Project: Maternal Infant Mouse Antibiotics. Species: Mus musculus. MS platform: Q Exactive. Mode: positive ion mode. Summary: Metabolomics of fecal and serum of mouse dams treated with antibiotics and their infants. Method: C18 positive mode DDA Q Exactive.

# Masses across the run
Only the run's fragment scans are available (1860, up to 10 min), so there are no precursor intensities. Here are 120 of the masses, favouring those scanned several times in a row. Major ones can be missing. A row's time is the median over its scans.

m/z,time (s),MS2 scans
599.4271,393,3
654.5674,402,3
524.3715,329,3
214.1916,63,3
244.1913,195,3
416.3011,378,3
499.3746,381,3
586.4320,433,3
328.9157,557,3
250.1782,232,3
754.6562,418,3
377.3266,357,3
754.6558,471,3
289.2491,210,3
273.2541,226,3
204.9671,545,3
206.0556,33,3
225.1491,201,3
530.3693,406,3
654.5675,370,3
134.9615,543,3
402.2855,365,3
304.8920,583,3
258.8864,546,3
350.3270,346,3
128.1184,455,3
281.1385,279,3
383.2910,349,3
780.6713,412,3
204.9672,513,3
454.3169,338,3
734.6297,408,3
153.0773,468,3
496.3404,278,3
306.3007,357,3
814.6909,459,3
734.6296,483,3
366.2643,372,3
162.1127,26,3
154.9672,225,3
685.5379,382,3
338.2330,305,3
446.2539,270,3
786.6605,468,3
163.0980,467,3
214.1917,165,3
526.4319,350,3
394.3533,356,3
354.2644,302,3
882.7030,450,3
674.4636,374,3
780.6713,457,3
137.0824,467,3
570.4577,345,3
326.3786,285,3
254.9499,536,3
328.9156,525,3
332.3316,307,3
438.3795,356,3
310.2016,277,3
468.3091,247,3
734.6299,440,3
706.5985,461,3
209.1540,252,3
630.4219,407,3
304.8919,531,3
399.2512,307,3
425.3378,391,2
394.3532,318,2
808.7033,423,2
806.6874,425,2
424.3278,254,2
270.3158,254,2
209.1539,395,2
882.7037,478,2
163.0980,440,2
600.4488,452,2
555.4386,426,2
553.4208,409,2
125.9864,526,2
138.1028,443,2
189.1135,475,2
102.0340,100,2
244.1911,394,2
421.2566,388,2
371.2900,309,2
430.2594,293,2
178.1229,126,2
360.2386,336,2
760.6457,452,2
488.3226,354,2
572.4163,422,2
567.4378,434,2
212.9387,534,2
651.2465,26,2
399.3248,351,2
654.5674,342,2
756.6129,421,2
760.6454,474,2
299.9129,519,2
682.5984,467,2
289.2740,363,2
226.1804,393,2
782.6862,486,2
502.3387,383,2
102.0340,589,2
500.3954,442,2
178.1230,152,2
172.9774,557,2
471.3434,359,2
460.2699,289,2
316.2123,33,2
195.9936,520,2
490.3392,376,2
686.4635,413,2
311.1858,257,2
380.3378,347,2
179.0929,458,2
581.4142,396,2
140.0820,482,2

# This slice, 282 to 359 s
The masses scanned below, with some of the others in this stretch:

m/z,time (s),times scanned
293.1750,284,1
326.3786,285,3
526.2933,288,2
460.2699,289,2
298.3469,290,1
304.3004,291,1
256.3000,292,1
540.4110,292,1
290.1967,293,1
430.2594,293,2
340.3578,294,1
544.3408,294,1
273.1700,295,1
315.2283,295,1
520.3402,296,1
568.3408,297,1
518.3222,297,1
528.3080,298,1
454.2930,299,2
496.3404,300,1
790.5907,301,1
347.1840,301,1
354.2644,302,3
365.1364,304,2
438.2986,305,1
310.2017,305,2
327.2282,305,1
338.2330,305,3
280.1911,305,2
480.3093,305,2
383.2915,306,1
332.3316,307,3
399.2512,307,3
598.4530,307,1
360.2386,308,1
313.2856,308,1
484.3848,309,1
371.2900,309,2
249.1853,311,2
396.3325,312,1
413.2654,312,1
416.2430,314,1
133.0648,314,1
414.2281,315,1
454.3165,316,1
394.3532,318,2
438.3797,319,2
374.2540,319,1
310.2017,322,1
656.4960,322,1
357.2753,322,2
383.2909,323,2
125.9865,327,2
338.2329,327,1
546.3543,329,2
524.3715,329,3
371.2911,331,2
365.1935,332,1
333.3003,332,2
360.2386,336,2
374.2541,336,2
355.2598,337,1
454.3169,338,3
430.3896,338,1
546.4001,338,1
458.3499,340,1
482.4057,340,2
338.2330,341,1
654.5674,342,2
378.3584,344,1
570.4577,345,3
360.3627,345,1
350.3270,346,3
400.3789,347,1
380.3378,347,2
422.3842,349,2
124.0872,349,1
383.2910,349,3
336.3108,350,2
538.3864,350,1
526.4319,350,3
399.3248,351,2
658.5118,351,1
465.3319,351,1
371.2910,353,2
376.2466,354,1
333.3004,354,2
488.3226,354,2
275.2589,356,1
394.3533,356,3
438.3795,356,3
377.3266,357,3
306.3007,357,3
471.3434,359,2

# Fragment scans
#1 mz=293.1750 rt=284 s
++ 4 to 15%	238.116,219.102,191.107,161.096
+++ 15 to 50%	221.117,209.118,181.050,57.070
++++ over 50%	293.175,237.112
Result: Likely formula C17H24O4 ([M+H]+, ion C17H25O4+). (p = 0.95).
Assigned peaks:
- 293.175: precursor
- 237.112: C13H17O4+
- 221.117: C13H17O3+
- 219.102: C13H15O3+
- 209.118: C12H17O3+
- 191.107: C12H15O2+
- 181.050: C9H9O4+
- 161.096: C11H13O+
- 57.070: C4H9+

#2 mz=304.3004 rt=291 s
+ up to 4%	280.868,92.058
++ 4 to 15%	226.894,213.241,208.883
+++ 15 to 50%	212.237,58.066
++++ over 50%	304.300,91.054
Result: Benzododecinium, CCCCCCCCCCCC[N+](C)(C)Cc1ccccc1 or a close isomer (C21H38N, [M]+). (p = 0.95). Likely class: Benzene and substituted derivatives.
Assigned peaks:
- 304.300: precursor
- 212.237: C14H30N+
- 91.054: C7H7+
- 58.066: C3H8N+

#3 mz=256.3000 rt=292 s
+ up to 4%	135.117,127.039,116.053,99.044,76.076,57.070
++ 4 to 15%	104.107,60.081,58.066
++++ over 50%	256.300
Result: Ion formula C17H38N+; adduct and structure open.

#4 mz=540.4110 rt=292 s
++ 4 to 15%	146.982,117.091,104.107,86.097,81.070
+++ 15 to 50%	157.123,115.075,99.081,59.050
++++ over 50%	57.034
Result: Likely formula C27H54O9 ([M+NH4]+, ion C27H58NO9+). (p = 0.87). Likely class: Organooxygen compounds.
Chance of each structure for C27H54O9 [M+NH4]+:
- C=CCOCC(C)OCC(C)OCC(C)OCC(C)OCC(C)OCC(C)OCC(C)OCC(C)O (in silico) (19%)
- C=CCOC(C)COC(C)COC(C)COC(C)COC(C)COC(C)COC(C)COC(C)CO (in silico) (3%)
- not listed (78%)
Assigned peaks:
- 157.123: C9H17O2+
- 117.091: C6H13O2+
- 115.075: C6H11O2+
- 99.081: C6H11O+
- 81.070: C6H9+
- 59.050: C3H7O+
- 57.034: C3H5O+

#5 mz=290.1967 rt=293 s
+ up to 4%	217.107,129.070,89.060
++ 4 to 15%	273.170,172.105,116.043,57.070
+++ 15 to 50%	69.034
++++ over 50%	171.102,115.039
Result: Ion formula C14H28NO5+; adduct and structure open. (p = 1.00).
Assigned peaks:
- 273.170: C14H25O5+
- 171.102: C9H15O3+
- 115.039: C5H7O3+
- 69.034: C4H5O+
- 57.070: C4H9+

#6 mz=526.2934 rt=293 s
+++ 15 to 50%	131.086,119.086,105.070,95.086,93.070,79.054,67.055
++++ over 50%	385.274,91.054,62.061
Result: Level 3: LPE 22:6 | C27H44NO7P | [M+H]+.
Assigned peaks:
- 385.274: C25H37O3+
- 131.086: C10H11+
- 119.086: C9H11+
- 105.070: C8H9+
- 95.086: C7H11+
- 93.070: C7H9+
- 91.054: C7H7+
- 79.054: C6H7+
- 67.055: C5H7+
- 62.061: C2H8NO+

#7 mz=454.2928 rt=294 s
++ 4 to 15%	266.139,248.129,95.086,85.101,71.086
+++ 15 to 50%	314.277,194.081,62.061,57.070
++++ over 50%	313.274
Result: lysophosphatidylethanolamine; LPE 16:0; C21H44NO7P; [M+H]+.
Assigned peaks:
- 313.274: C19H37O3+
- 248.129: C14H18NO3+
- 194.081: C10H12NO3+
- 95.086: C7H11+
- 85.101: C6H13+
- 71.086: C5H11+
- 62.061: C2H8NO+
- 57.070: C4H9+

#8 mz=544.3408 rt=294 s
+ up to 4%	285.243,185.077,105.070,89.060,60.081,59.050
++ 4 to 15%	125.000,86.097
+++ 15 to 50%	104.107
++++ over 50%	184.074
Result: Fragments are those of a lysophosphatidylcholine. Mass fits LPC 20:4, C28H50NO7P, as [M+H]+.
Assigned peaks:
- 184.074: C5H15NO4P+
- 125.000: C2H6O4P+
- 104.107: C5H14NO+
- 86.097: C5H12N+

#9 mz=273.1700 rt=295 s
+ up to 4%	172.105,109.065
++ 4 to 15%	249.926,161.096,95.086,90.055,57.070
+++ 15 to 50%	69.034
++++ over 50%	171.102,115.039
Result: [M+H]+ of C14H24O5; best candidate, uncertain: dibutyl oxolane-2,5-dicarboxylate, CCCCOC(=O)C1CCC(C(=O)OCCCC)O1. (p = 0.52).
Chance of each structure for C14H24O5 [M+H]+:
- dibutyl oxolane-2,5-dicarboxylate, CCCCOC(=O)C1CCC(C(=O)OCCCC)O1 (52%)
- bis(2-methylpropyl) oxolane-2,5-dicarboxylate, CC(C)COC(=O)C1CCC(C(=O)OCC(C)C)O1 (6%)
- not listed (42%)
Assigned peaks:
- 171.102: C9H15O3+
- 161.096: C11H13O+
- 115.039: C5H7O3+
- 95.086: C7H11+
- 69.034: C4H5O+
- 57.070: C4H9+

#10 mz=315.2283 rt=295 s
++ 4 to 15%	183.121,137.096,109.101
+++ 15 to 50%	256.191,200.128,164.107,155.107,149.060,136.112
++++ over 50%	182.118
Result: Ion formula C16H31N2O4+; adduct and structure open. (p = 1.00).
Assigned peaks:
- 256.191: C14H26NO3+
- 200.128: C10H18NO3+
- 182.118: C10H16NO2+
- 164.107: C10H14NO+
- 155.107: C9H15O2+
- 149.060: C9H9O2+
- 137.096: C9H13O+
- 136.112: C9H14N+
- 109.101: C8H13+

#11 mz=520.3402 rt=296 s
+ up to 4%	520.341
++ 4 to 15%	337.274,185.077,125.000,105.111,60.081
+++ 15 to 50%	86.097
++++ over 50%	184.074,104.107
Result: [M+H]+ of LPC 18:2, C26H50NO7P (rule-based lipid annotation).
Assigned peaks:
- 520.341: precursor
- 337.274: C21H37O3+
- 184.074: C5H15NO4P+
- 125.000: C2H6O4P+
- 104.107: C5H14NO+
- 86.097: C5H12N+
- 60.081: C3H10N+

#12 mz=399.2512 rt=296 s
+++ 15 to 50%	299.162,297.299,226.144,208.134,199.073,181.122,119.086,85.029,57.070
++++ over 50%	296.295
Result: Ion formula probably C18H40O7P+. (p = 0.88). Likely class: Organic phosphoric acids and derivatives.
Assigned peaks:
- 299.162: C12H28O6P+
- 199.073: C6H16O5P+
- 181.122: C11H17O2+
- 119.086: C9H11+
- 85.029: C4H5O2+
- 57.070: C4H9+

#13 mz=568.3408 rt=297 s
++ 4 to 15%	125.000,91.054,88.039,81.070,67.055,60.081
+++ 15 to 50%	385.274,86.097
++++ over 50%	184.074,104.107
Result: [M+H]+ of LPC 22:6, C30H50NO7P (rule-based lipid annotation).
Assigned peaks:
- 385.274: C25H37O3+
- 184.074: C5H15NO4P+
- 125.000: C2H6O4P+
- 104.107: C5H14NO+
- 91.054: C7H7+
- 88.039: C3H6NO2+
- 86.097: C5H12N+
- 81.070: C6H9+
- 67.055: C5H7+
- 60.081: C3H10N+

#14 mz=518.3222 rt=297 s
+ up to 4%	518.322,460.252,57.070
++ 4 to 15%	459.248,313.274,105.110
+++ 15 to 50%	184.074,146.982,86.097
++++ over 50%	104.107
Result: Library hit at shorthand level: LPC 16:0 | C24H50NO7P | [M+Na]+. (lysophosphatidylcholine).
Assigned peaks:
- 518.322: precursor
- 459.248: C21H41NaO7P+
- 313.274: C19H37O3+
- 146.982: C2H5NaO4P+
- 104.107: C5H14NO+
- 86.097: C5H12N+
- 57.070: C4H9+

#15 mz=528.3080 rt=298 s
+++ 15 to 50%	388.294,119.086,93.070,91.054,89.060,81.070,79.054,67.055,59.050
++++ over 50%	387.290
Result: Lipid: LPE 22:5 (C27H46NO7P, [M+H]+).
Assigned peaks:
- 387.290: C25H39O3+
- 119.086: C9H11+
- 93.070: C7H9+
- 91.054: C7H7+
- 81.070: C6H9+
- 79.054: C6H7+
- 67.055: C5H7+
- 59.050: C3H7O+

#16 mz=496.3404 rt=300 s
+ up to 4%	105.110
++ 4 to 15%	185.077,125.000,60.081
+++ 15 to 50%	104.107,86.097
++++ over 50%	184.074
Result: Appears at about the same time as scan 14, and together they fit one molecule, C24H50NO7P, as [M+Na]+ there and [M+H]+ here. lysophosphatidylcholine; LPC 16:0; C24H50NO7P; [M+H]+.
Assigned peaks:
- 184.074: C5H15NO4P+
- 125.000: C2H6O4P+
- 104.107: C5H14NO+
- 86.097: C5H12N+
- 60.081: C3H10N+

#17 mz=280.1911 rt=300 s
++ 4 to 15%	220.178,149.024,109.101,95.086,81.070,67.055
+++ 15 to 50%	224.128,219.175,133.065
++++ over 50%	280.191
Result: Ion formula C16H26NO3+; adduct and structure open. (p = 0.99).
Assigned peaks:
- 280.191: precursor
- 224.128: C12H18NO3+
- 219.175: C15H23O+
- 149.024: C8H5O3+
- 133.065: C9H9O+
- 109.101: C8H13+
- 95.086: C7H11+
- 81.070: C6H9+
- 67.055: C5H7+

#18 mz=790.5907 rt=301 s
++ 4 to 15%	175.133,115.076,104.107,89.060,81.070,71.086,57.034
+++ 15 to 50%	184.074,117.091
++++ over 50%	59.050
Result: [M+NH4]+ of C39H80O14, probably CC(O)COC(C)COC(C)COC(C)COC(C)COC(C)COC(C)COC(C)COC(C)COC(C)COC(C)COC(C)COC(C)CO. (p = 0.75). Likely class: Organooxygen compounds.
Chance of each structure for C39H80O14 [M+NH4]+:
- CC(O)COC(C)COC(C)COC(C)COC(C)COC(C)COC(C)COC(C)COC(C)COC(C)COC(C)COC(C)COC(C)CO (75%)
- not listed (25%)
Assigned peaks:
- 175.133: C9H19O3+
- 117.091: C6H13O2+
- 115.076: C6H11O2+
- 89.060: C4H9O2+ (*COC(C)CO)
- 81.070: C6H9+
- 71.086: C5H11+
- 59.050: C3H7O+
- 57.034: C3H5O+

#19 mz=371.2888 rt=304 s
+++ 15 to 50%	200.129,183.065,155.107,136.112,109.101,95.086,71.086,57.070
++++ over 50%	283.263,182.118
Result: By mass alone: 155.107 C9H15O2+, 136.112 C9H14N+, 109.101 C8H13+, 95.086 C7H11+, 71.086 C5H11+, 57.070 C4H9+.

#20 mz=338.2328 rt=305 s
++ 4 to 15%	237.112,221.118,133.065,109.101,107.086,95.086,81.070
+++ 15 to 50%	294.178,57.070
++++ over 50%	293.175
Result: Ion formula C19H32NO4+; adduct and structure open. (p = 0.93).
Assigned peaks:
- 293.175: C17H25O4+
- 237.112: C13H17O4+
- 221.118: C13H17O3+
- 133.065: C9H9O+
- 109.101: C8H13+
- 107.086: C8H11+
- 95.086: C7H11+
- 81.070: C6H9+
- 57.070: C4H9+

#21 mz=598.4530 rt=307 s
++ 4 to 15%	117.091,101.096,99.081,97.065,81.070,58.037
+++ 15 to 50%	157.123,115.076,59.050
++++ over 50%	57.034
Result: Likely formula C30H60O10 ([M+NH4]+, ion C30H64NO10+). (p = 0.95). Likely class: Organooxygen compounds.
Chance of each structure for C30H60O10 [M+NH4]+:
- C=CCOCC(C)OCC(C)OCC(C)OCC(C)OCC(C)OCC(C)OCC(C)OCC(C)OCC(C)O (in silico) (18%)
- C=CCOC(C)COC(C)COC(C)COC(C)COC(C)COC(C)COC(C)COC(C)COC(C)CO (in silico) (5%)
- not listed (77%)
Assigned peaks:
- 157.123: C9H17O2+
- 117.091: C6H13O2+
- 115.076: C6H11O2+
- 101.096: C6H13O+
- 99.081: C6H11O+
- 97.065: C6H9O+
- 81.070: C6H9+
- 59.050: C3H7O+
- 57.034: C3H5O+

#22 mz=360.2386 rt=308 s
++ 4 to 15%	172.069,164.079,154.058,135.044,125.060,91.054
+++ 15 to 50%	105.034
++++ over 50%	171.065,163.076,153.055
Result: Likely formula C18H30O6 ([M+NH4]+, ion C18H34NO6+). (p = 0.79).
Assigned peaks:
- 171.065: C8H11O4+
- 163.076: C10H11O2+
- 153.055: C8H9O3+
- 135.044: C8H7O2+
- 125.060: C7H9O2+
- 105.034: C7H5O+
- 91.054: C7H7+

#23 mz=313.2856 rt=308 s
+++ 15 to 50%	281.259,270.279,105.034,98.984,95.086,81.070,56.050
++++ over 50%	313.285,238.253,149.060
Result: Ion formula probably C18H37N2O2+. This ion alone may not settle the call. (p = 0.75).
Assigned peaks:
- 313.285: precursor
- 281.259: C17H33N2O+
- 270.279: C17H36NO+
- 238.253: C16H32N+
- 105.034: C7H5O+
- 95.086: C7H11+
- 81.070: C6H9+
- 56.050: C3H6N+

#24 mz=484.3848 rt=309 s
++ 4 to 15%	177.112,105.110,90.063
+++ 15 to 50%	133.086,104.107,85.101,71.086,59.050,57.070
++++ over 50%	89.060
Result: Ion formula C24H54NO8+; adduct and structure open. (p = 1.00). Likely class: Organooxygen compounds.
Assigned peaks:
- 177.112: C8H17O4+
- 133.086: C6H13O3+
- 89.060: C4H9O2+
- 85.101: C6H13+
- 71.086: C5H11+
- 59.050: C3H7O+
- 57.070: C4H9+

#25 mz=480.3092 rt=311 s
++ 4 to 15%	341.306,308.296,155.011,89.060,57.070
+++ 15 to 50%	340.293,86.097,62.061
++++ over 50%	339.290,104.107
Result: Ion formula C23H47NO7P+; adduct and structure open. (p = 1.00). Likely class: Glycerophospholipids.
Assigned peaks:
- 341.306: C21H41O3+
- 339.290: C21H39O3+
- 308.296: C20H38NO+
- 155.011: C3H8O5P+
- 104.107: C5H14NO+
- 89.060: C4H9O2+
- 86.097: C5H12N+
- 62.061: C2H8NO+
- 57.070: C4H9+

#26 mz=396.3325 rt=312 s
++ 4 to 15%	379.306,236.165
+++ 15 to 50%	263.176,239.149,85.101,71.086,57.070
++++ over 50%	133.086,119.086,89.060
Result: Likely formula C20H42O6 ([M+NH4]+, ion C20H46NO6+). (p = 0.95). Likely class: Organooxygen compounds.
Chance of each structure for C20H42O6 [M+NH4]+:
- 2-[2-[2-[2-(2-decoxyethoxy)ethoxy]ethoxy]ethoxy]ethanol, CCCCCCCCCCOCCOCCOCCOCCOCCO (52%)
- CCCCC(C)CCCCOCCOCCOCCOCCOCCO (6%)
- CCCCCCC(C)CCOCCOCCOCCOCCOCCO (5%)
- CC(C)CCCCCCCOCCOCCOCCOCCOCCO (4%)
- CCCCCC(C)CCCOCCOCCOCCOCCOCCO (4%)
- not listed (29%)
Assigned peaks:
- 379.306: C20H43O6+
- 239.149: C10H23O6+
- 133.086: C6H13O3+
- 119.086: C9H11+
- 89.060: C4H9O2+
- 85.101: C6H13+
- 71.086: C5H11+
- 57.070: C4H9+

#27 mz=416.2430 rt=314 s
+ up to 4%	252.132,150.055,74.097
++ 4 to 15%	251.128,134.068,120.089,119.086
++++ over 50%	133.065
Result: Likely formula C24H30O5 ([M+NH4]+, ion C24H34NO5+). (p = 0.94).
Assigned peaks:
- 251.128: C14H19O4+
- 133.065: C9H9O+
- 119.086: C9H11+

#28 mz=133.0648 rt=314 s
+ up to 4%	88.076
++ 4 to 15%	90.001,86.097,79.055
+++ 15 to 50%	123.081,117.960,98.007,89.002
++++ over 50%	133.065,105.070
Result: Ion formula C9H9O+; adduct and structure open. (p = 1.00). Likely class: Benzene and substituted derivatives.
Assigned peaks:
- 133.065: precursor
- 105.070: C8H9+
- 79.055: C6H7+

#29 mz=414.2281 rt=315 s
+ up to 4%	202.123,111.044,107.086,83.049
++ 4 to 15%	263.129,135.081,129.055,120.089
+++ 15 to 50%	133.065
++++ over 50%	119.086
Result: Likely formula C24H28O5 ([M+NH4]+, ion C24H32NO5+). (p = 0.92).
Assigned peaks:
- 263.129: C15H19O4+
- 135.081: C9H11O+
- 133.065: C9H9O+
- 129.055: C6H9O3+
- 119.086: C9H11+

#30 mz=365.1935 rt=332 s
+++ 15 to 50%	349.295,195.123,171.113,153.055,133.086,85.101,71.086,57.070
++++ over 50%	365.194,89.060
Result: Likely formula C18H30O6 ([M+Na]+, ion C18H30NaO6+). This ion alone may not settle the call. (p = 0.71).
Assigned peaks:
- 365.194: precursor
- 195.123: C8H19O5+
- 153.055: C8H9O3+
- 133.086: C6H13O3+
- 89.060: C4H9O2+
- 85.101: C6H13+
- 71.086: C5H11+
- 57.070: C4H9+

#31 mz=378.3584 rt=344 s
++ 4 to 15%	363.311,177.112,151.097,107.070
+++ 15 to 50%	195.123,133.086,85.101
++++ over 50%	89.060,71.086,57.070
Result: Tentatively 2-[2-(2-pentadecoxyethoxy)ethoxy]ethanol, CCCCCCCCCCCCCCCOCCOCCOCCO or a related isomer (C21H44O4, [M+NH4]+). (p = 0.50). Likely class: Organooxygen compounds.
Assigned peaks:
- 151.097: C6H15O4+
- 107.070: C4H11O3+
- 85.101: C6H13+
- 71.086: C5H11+
- 57.070: C4H9+

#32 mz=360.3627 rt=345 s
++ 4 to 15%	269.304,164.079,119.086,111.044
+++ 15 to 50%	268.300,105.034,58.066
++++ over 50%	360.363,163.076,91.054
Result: Cetalkonium, CCCCCCCCCCCCCCCC[N+](C)(C)Cc1ccccc1 or a close isomer (C25H46N, [M]+).

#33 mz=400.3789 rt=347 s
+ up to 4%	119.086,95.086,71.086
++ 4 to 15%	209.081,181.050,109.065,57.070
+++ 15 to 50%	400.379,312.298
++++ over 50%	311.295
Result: Tentatively 2-hydroxyethyl-dimethyl-(2-octadecanoyloxyethyl)azanium, CCCCCCCCCCCCCCCCCC(=O)OCC[N+](C)(C)CCO or a related isomer (C24H50NO3, [M]+). (p = 0.54).
Assigned peaks:
- 400.379: precursor
- 311.295: C20H39O2+
- 109.065: C7H9O+
- 57.070: C4H9+

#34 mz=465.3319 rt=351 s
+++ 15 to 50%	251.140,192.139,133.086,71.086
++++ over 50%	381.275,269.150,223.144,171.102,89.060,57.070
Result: By mass alone: 171.102 C9H15O3+, 133.086 C6H13O3+, 89.060 C4H9O2+, 71.086 C5H11+. Often a marker: 133.086 (polyethylene glycol unit), 89.060 (polyethylene glycol unit); isomers are possible.

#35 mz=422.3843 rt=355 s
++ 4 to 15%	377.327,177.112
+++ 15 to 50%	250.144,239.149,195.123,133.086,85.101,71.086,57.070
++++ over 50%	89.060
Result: Tentatively 2-[2-[2-(2-pentadecoxyethoxy)ethoxy]ethoxy]ethanol, CCCCCCCCCCCCCCCOCCOCCOCCOCCO or a related isomer (C23H48O5, [M+NH4]+). (p = 0.56). Likely class: Organooxygen compounds.
Assigned peaks:
- 377.327: C21H45O5+
- 195.123: C8H19O5+
- 85.101: C6H13+
- 71.086: C5H11+
- 57.070: C4H9+

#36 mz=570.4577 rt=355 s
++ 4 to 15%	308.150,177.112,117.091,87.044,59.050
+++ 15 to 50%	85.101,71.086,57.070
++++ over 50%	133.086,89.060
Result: Tentatively CCCCCCCCCCCCCOCCOCCOCCOCCOCCOCCOCCOCCO or a related isomer (C29H60O9, [M+NH4]+). (p = 0.52). Likely class: Organooxygen compounds.
Chance of each structure for C29H60O9 [M+NH4]+:
- CCCCCCCCCCCCCOCCOCCOCCOCCOCCOCCOCCOCCO (41%)
- CC(C)CCCCCCCCCCOCCOCCOCCOCCOCCOCCOCCOCCO (10%)
- not listed (49%)
Assigned peaks:
- 177.112: C8H17O4+
- 133.086: C6H13O3+
- 117.091: C6H13O2+
- 89.060: C4H9O2+
- 87.044: C4H7O2+
- 85.101: C6H13+
- 71.086: C5H11+
- 59.050: C3H7O+
- 57.070: C4H9+

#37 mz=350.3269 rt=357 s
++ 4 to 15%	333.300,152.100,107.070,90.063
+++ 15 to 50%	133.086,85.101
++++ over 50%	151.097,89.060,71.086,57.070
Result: Tentatively 2-[2-(2-tridecoxyethoxy)ethoxy]ethanol, CCCCCCCCCCCCCOCCOCCOCCO or a related isomer (C19H40O4, [M+NH4]+). (p = 0.59). Likely class: Organooxygen compounds.
Assigned peaks:
- 333.300: C19H41O4+
- 151.097: C6H15O4+
- 107.070: C4H11O3+
- 85.101: C6H13+
- 71.086: C5H11+
- 57.070: C4H9+

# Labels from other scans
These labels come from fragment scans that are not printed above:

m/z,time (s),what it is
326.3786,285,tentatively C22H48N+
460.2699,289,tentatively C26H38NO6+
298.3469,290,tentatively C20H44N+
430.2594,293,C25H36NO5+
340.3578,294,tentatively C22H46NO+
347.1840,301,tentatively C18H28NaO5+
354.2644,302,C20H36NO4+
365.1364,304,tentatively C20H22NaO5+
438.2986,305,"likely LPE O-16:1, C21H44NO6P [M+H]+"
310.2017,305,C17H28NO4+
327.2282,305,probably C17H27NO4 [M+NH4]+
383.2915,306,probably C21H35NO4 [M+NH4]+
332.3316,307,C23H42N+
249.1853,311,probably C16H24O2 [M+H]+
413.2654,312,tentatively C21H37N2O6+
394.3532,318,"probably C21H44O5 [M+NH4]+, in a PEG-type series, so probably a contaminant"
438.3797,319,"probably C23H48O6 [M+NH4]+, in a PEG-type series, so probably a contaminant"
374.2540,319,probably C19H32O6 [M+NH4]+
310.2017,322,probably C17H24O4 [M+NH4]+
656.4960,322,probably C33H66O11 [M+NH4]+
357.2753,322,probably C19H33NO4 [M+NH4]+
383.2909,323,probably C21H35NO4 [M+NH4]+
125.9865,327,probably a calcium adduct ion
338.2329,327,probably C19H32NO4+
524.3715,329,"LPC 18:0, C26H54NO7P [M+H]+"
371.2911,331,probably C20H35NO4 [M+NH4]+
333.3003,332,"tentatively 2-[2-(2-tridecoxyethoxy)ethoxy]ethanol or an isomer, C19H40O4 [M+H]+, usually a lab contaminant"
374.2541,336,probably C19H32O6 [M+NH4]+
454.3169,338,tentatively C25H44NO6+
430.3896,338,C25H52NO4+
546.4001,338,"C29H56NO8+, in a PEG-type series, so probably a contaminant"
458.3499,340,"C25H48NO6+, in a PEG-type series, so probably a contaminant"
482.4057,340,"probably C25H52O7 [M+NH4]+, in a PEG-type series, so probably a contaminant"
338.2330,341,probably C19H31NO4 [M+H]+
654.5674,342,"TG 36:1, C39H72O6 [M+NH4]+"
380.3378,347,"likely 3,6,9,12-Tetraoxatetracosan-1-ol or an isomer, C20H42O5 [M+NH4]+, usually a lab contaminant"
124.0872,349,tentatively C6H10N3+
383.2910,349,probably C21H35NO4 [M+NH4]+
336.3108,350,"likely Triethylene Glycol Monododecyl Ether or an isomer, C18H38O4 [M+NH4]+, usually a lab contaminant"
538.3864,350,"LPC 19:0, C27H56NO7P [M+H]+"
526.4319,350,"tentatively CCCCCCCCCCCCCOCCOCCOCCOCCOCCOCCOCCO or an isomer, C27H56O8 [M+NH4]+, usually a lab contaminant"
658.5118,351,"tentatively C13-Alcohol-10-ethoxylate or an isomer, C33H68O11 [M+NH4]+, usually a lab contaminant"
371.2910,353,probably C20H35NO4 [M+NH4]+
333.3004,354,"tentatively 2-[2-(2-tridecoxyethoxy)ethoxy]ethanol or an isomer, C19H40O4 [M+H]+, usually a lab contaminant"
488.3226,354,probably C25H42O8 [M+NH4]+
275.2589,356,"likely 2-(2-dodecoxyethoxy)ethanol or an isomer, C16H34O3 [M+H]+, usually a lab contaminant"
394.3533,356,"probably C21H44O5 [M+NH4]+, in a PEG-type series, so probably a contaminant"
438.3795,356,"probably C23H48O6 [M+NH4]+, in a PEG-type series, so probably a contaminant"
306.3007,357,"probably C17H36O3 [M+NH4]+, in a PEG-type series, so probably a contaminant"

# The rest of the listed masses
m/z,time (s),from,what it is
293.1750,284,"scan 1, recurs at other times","probably C17H24O4 [M+H]+ (perhaps background, or a peak's tail)"
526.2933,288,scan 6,"LPE 22:6, C27H44NO7P [M+H]+"
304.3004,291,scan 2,"Benzododecinium or an isomer, C21H38N [M]+, usually a lab contaminant"
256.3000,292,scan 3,probably C17H38N+
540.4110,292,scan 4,probably C27H54O9 [M+NH4]+
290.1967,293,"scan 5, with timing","probably [M+NH4]+ of the molecule that gives 273.1700 (tentatively dibutyl oxolane-2,5-dicarboxylate)"
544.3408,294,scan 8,"LPC 20:4, C28H50NO7P [M+H]+"
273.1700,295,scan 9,"tentatively dibutyl oxolane-2,5-dicarboxylate, C14H24O5 [M+H]+"
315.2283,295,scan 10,C16H31N2O4+
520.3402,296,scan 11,"LPC 18:2, C26H50NO7P [M+H]+"
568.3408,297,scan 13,"LPC 22:6, C30H50NO7P [M+H]+"
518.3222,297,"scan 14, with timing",probably [M+Na]+ of the molecule that gives 496.3404 (LPC 16:0)
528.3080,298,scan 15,"LPE 22:5, C27H46NO7P [M+H]+"
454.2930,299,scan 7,"LPE 16:0, C21H44NO7P [M+H]+"
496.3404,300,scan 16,"LPC 16:0, C24H50NO7P [M+H]+"
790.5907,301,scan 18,"likely CC(O)COC(C)COC(C)COC(C)COC(C)COC(C)COC(C)COC(C)COC(C)COC(C)COC(C)COC(C)COC(C)CO, C39H80O14 [M+NH4]+, usually a lab contaminant"
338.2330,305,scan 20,C19H32NO4+
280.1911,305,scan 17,C16H26NO3+
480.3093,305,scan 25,C23H47NO7P+
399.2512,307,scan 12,tentatively C18H40O7P+
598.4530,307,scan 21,probably C30H60O10 [M+NH4]+
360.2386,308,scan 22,probably C18H30O6 [M+NH4]+
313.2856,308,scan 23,tentatively C18H37N2O2+
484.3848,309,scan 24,C24H54NO8+
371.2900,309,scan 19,unassigned
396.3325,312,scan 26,probably C20H42O6 [M+NH4]+
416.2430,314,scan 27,probably C24H30O5 [M+NH4]+
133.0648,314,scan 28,C9H9O+
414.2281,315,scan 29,probably C24H28O5 [M+NH4]+
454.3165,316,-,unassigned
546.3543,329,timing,probably [M+Na]+ of the molecule that gives 524.3715 (LPC 18:0)
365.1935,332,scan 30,probably C18H30O6 [M+Na]+
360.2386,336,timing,probably [M+NH4]+ of the molecule that gives 365.1935 (C18H30O6)
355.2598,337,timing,probably [M+NH4]+ of the molecule that gives 338.2330 (C19H31NO4)
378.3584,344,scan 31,"tentatively 2-[2-(2-pentadecoxyethoxy)ethoxy]ethanol or an isomer, C21H44O4 [M+NH4]+, usually a lab contaminant"
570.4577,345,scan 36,"tentatively CCCCCCCCCCCCCOCCOCCOCCOCCOCCOCCOCCOCCO or an isomer, C29H60O9 [M+NH4]+, usually a lab contaminant"
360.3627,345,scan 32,"likely Cetalkonium or an isomer, C25H46N [M]+, usually a lab contaminant"
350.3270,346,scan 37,"tentatively 2-[2-(2-tridecoxyethoxy)ethoxy]ethanol or an isomer, C19H40O4 [M+NH4]+, usually a lab contaminant"
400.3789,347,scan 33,"tentatively 2-hydroxyethyl-dimethyl-(2-octadecanoyloxyethyl)azanium or an isomer, C24H50NO3 [M]+, usually a lab contaminant"
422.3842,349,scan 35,"tentatively 2-[2-[2-(2-pentadecoxyethoxy)ethoxy]ethoxy]ethanol or an isomer, C23H48O5 [M+NH4]+, usually a lab contaminant"
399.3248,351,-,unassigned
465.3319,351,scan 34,unassigned
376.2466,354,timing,probably [M+Na]+ of the molecule that gives 371.2910 (C20H35NO4)
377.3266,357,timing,"probably [M+H]+ of the molecule that gives 394.3533 (C21H44O5), in a PEG-type series, so probably a contaminant"
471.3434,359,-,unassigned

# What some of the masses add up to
- At 295 s, 2 masses probably come from one molecule, tentatively dibutyl oxolane-2,5-dicarboxylate (C14H24O5): 273.1700 [M+H]+ and 290.1967 [M+NH4]+.
- At 300 s, 2 masses probably come from one molecule, LPC 16:0 (C24H50NO7P): 496.3404 [M+H]+ and 518.3222 [M+Na]+.
- At 329 s, 2 masses probably come from one molecule, LPC 18:0 (C26H54NO7P): 524.3715 [M+H]+ and 546.3543 [M+Na]+.
- At 332 s, 2 masses probably come from one molecule, C18H30O6: 365.1935 [M+Na]+ and 360.2386 [M+NH4]+.
- At 341 s, 2 masses probably come from one molecule, C19H31NO4: 338.2330 [M+H]+ and 355.2598 [M+NH4]+.
- At 353 s, 2 masses probably come from one molecule, C20H35NO4: 371.2910 [M+NH4]+ and 376.2466 [M+Na]+.
- At 356 s, 2 masses probably come from one molecule, C21H44O5, in a PEG-type series, so probably a contaminant: 394.3533 [M+NH4]+ and 377.3266 [M+H]+.